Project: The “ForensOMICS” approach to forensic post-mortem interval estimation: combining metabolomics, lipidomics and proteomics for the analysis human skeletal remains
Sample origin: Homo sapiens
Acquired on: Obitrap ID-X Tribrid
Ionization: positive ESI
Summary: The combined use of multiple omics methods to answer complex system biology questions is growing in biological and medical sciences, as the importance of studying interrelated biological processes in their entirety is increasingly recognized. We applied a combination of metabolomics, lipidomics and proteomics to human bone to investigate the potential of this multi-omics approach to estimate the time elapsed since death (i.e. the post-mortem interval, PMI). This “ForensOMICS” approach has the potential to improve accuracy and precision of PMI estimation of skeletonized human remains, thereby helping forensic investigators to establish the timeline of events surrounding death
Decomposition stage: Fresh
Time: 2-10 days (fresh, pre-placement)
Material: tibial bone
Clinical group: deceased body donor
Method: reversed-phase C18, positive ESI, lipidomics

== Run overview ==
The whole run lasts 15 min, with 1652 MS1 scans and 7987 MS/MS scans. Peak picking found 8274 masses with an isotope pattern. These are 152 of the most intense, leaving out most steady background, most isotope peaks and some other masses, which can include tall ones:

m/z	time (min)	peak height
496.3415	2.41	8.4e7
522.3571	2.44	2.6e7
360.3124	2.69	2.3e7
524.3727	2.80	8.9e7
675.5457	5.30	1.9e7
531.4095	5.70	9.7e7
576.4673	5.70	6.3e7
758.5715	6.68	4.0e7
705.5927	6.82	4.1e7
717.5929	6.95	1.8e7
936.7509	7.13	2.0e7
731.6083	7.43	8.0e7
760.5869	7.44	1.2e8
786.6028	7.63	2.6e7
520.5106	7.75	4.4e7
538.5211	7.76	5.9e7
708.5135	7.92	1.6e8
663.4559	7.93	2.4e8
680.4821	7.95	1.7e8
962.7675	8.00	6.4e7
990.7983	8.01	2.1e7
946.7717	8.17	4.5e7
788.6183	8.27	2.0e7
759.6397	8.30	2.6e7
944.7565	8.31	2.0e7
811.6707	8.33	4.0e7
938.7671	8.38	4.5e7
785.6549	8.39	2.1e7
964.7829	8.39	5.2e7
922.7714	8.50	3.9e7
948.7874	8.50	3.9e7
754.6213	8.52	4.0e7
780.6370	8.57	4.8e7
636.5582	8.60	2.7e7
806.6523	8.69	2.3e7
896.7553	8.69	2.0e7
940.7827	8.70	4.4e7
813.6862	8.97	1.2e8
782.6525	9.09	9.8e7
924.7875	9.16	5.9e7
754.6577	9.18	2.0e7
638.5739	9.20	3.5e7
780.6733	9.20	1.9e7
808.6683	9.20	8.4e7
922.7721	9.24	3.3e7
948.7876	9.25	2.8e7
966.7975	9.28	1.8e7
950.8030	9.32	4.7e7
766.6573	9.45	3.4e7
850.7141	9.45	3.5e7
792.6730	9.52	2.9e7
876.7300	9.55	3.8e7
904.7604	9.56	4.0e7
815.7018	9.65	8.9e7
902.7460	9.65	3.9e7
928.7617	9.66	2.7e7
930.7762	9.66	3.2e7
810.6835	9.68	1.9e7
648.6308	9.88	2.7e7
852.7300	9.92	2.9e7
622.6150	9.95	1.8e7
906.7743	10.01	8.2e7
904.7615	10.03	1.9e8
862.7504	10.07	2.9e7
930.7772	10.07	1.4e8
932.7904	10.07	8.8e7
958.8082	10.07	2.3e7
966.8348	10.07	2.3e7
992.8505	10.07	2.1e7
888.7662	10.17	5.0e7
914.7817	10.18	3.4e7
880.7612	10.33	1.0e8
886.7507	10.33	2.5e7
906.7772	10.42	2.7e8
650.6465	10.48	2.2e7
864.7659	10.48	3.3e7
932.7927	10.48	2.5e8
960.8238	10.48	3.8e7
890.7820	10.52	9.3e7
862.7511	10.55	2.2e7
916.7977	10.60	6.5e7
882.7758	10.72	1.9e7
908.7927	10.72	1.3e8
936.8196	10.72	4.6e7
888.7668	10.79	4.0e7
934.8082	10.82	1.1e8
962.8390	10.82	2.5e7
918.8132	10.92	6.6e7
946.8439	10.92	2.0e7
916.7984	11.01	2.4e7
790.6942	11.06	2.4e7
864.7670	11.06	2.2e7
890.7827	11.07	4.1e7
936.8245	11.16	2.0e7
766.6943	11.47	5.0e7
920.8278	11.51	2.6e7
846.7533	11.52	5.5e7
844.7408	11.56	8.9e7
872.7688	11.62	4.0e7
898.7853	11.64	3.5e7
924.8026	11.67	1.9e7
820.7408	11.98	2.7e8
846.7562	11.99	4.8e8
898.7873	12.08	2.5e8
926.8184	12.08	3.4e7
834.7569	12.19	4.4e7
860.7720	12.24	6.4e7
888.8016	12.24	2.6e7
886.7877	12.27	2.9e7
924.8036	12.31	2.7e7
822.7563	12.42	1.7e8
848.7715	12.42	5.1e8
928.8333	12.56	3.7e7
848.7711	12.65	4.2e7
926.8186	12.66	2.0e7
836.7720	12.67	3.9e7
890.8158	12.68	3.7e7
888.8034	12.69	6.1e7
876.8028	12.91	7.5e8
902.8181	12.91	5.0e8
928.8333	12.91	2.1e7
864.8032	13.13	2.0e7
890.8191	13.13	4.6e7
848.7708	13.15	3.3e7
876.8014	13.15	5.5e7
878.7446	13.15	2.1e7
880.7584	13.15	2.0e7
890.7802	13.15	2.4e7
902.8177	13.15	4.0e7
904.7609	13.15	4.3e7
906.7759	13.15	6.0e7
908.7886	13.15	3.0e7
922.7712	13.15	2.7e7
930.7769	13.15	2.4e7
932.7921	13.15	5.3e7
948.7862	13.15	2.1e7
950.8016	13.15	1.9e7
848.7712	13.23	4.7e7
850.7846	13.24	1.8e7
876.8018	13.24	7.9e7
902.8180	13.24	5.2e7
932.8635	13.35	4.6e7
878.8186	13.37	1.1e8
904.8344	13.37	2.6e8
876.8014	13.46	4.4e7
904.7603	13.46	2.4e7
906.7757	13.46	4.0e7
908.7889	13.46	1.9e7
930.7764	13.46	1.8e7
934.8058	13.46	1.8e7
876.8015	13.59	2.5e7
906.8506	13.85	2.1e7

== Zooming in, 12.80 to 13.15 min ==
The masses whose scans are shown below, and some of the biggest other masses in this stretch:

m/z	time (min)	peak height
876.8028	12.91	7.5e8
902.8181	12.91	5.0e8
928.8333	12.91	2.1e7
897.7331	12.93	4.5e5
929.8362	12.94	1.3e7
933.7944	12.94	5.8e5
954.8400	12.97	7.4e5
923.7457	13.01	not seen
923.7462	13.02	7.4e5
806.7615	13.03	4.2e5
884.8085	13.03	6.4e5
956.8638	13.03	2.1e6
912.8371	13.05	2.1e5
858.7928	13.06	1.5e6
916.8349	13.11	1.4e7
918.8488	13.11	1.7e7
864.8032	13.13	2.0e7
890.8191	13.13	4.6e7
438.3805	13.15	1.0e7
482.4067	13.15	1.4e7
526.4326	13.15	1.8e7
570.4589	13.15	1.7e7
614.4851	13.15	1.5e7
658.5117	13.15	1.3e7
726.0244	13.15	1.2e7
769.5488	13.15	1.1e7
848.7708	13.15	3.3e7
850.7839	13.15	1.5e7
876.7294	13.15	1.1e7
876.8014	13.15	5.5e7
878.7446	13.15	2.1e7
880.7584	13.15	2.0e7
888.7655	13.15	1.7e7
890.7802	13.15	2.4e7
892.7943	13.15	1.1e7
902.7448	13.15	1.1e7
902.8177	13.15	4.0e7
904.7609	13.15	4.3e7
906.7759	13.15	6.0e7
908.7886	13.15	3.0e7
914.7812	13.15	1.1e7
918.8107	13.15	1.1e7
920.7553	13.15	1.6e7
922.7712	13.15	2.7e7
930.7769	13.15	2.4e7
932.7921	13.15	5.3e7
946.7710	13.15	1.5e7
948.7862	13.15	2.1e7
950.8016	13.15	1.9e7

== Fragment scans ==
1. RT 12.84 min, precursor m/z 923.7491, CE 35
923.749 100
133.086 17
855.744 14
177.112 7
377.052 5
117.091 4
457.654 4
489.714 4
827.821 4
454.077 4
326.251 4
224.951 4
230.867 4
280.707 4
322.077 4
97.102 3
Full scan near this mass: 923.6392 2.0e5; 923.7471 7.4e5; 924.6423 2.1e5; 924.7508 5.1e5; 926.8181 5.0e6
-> Tentative composition C57H104KO6+.

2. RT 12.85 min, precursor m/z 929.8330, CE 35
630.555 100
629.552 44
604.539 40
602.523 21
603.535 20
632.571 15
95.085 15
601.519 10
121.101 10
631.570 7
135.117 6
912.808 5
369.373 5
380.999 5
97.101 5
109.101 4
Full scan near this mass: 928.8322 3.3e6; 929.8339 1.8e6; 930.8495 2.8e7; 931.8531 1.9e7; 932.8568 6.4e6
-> Tentative composition C58H109N2O6+. Another ion of the same compound would help confirm this.

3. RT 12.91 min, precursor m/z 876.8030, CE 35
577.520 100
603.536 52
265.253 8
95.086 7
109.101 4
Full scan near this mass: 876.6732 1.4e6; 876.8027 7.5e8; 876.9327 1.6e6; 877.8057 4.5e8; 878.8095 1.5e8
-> Fragments: 603.536 C39H71O4+, 577.520 C37H69O4+, 265.253 C18H33O+. Lipid: TG 52:2 (C55H102O6, [M+NH4]+).

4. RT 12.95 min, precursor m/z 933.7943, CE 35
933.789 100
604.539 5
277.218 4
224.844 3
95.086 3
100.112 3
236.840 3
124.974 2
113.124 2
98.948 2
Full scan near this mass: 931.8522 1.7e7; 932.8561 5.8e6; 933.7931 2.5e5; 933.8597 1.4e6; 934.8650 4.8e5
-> Tentative composition C61H105O6+. A better scan would help confirm this. The spectrum may be mixed.

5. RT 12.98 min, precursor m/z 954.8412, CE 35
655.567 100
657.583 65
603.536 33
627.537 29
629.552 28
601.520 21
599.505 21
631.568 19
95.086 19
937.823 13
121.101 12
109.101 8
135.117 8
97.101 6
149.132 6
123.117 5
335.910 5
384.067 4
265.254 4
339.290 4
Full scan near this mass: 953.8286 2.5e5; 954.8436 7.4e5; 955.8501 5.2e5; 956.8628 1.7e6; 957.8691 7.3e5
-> Tentative composition C61H110NO6+.

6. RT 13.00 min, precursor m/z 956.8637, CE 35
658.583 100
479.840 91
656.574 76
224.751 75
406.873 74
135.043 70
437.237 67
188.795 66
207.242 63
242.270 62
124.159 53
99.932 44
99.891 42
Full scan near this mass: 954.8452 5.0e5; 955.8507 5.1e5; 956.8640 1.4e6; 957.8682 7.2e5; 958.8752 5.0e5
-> The ion is C61H114NO6+. A better scan would help confirm this. Some main peaks are unassigned, so the spectrum may be mixed.

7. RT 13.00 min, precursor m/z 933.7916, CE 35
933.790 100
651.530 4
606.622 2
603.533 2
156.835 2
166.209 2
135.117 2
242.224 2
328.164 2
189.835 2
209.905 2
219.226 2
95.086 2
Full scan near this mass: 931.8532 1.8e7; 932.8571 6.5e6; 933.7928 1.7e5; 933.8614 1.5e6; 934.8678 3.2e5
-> Tentative composition C61H105O6+. A better scan would help confirm this. The spectrum may be mixed.

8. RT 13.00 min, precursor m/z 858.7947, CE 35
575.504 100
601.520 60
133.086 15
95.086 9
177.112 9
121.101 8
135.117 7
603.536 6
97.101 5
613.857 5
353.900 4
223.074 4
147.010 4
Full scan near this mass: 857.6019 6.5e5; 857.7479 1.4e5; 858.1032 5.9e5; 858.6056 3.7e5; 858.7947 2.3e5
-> Tentative composition C55H104NO5+. The spectrum may be mixed.

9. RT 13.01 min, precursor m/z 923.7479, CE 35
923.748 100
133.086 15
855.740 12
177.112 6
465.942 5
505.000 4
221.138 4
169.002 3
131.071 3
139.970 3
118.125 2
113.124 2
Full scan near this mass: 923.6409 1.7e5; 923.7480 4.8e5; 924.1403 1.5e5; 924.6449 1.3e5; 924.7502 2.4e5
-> Tentative composition C57H104KO6+.

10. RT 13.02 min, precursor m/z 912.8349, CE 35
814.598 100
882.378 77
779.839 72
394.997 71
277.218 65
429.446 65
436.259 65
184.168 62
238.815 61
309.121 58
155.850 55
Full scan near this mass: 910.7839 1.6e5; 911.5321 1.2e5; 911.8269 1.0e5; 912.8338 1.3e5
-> Tentative composition C59H108NO5+. What was isolated is the M+2 isotope of that ion.

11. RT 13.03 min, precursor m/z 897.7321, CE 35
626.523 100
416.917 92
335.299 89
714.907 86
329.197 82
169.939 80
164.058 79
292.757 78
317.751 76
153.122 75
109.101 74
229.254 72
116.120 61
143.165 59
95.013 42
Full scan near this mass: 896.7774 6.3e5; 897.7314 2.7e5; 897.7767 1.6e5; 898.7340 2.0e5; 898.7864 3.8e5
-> Comes out with scan 3, and the two masses fit one molecule, C55H102O6, as [M+NH4]+ there and [M+K]+ here. So this ion is probably C55H102KO6+.

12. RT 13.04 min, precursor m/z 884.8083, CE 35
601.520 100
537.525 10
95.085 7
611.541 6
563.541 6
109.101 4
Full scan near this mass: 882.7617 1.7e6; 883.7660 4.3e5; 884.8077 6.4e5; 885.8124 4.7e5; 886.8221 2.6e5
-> C57H106NO5+; most likely C57H102O5 as [M+NH4]+. No structure assigned. Likely class: Glycerolipids.

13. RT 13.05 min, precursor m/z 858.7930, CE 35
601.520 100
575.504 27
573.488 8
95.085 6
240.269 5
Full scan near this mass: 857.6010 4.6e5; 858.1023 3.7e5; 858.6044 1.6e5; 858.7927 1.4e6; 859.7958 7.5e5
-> Assigned product ions: 601.520 C39H69O4+, 575.504 C37H67O4+. Tentative composition C55H104NO5+.

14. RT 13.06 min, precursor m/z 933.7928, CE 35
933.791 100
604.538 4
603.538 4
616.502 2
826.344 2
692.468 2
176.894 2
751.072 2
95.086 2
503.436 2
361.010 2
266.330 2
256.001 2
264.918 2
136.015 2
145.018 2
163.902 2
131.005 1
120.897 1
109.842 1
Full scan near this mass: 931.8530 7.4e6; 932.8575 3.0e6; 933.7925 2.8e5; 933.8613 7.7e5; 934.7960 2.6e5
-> Tentative composition C61H105O6+. A better scan would help confirm this. The spectrum may be mixed.

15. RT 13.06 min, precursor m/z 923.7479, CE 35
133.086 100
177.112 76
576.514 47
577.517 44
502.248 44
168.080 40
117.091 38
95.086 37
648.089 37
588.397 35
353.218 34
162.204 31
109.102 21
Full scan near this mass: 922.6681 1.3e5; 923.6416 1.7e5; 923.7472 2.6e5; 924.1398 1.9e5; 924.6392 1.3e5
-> Tentative composition C57H104KO6+. The spectrum may be mixed.

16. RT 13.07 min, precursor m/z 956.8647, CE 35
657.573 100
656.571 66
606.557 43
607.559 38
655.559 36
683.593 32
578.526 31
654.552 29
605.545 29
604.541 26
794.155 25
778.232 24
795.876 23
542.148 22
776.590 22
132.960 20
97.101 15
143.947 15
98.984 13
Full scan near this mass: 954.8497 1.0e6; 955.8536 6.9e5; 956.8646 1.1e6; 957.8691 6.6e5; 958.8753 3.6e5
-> The ion is C61H114NO6+.

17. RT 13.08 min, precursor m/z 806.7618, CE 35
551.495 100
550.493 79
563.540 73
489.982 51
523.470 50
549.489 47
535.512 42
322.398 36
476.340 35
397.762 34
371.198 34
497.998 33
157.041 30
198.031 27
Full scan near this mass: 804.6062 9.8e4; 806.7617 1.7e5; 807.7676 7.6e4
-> Peaks explained: 563.540 C37H71O3+, 523.470 C33H63O4+. Tentative composition C51H100NO5+.

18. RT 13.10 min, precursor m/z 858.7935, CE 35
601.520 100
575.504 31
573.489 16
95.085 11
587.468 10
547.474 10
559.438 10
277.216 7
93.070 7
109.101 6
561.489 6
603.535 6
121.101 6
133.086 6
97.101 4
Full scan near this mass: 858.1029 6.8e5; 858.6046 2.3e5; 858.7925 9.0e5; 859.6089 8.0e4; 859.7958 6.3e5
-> Tentative composition C55H104NO5+.

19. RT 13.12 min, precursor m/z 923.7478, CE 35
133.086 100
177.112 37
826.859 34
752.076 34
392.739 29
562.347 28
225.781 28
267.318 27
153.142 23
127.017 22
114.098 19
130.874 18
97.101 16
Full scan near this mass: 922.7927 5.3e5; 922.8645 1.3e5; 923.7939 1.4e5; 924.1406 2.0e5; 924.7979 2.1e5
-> Tentative composition C57H104KO6+.

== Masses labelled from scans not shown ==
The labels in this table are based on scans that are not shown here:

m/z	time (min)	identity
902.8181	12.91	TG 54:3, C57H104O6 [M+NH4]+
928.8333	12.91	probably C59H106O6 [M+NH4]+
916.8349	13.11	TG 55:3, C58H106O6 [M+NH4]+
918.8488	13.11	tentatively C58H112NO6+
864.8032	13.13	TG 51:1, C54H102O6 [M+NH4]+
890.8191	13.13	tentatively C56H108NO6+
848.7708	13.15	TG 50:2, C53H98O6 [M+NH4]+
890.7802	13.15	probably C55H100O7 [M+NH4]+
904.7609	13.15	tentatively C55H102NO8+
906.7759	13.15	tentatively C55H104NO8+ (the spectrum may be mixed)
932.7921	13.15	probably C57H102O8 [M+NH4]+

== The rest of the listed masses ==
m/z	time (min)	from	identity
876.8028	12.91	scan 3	TG 52:2, C55H102O6 [M+NH4]+
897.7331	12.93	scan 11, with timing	probably [M+K]+ of the molecule that gives 876.8028 (TG 52:2)
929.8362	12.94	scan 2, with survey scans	probably an isotope peak of 928.8333, and not the ion that its scan alone suggests
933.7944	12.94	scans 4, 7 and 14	tentatively C61H105O6+ (the spectrum may be mixed)
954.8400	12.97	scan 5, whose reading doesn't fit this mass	unassigned
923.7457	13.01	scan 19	tentatively C57H104KO6+ (not in the survey scan, so doubtful)
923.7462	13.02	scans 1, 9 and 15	tentatively C57H104KO6+
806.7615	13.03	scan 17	tentatively C51H100NO5+
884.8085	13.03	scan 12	probably C57H102O5 [M+NH4]+
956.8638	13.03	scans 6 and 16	probably C61H114NO6+ (the spectrum may be mixed)
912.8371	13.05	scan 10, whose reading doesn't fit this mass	unassigned
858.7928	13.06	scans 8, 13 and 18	tentatively C55H104NO5+ (the spectrum may be mixed)
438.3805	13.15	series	likely a PEG-type polymer or detergent, one of a series 44.026 Da apart in neutral mass
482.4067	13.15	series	likely a PEG-type polymer or detergent, one of a series 44.026 Da apart in neutral mass
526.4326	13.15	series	likely a PEG-type polymer or detergent, one of a series 44.026 Da apart in neutral mass
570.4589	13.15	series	likely a PEG-type polymer or detergent, one of a series 44.026 Da apart in neutral mass
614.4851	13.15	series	likely a PEG-type polymer or detergent, one of a series 44.026 Da apart in neutral mass
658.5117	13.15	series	likely a PEG-type polymer or detergent, one of a series 44.026 Da apart in neutral mass
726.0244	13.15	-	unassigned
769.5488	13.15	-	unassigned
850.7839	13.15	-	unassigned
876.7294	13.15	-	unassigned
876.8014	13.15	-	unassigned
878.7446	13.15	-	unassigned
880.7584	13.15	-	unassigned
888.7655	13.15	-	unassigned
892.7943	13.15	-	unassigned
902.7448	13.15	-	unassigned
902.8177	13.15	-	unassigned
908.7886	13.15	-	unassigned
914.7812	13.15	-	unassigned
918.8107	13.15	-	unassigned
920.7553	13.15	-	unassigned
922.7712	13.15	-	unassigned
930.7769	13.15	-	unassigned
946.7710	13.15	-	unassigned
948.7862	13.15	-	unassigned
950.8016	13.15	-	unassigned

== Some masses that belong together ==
- At 12.91 min, 2 masses probably come from one molecule, TG 52:2 (C55H102O6): 876.8028 [M+NH4]+ and 897.7331 [M+K]+.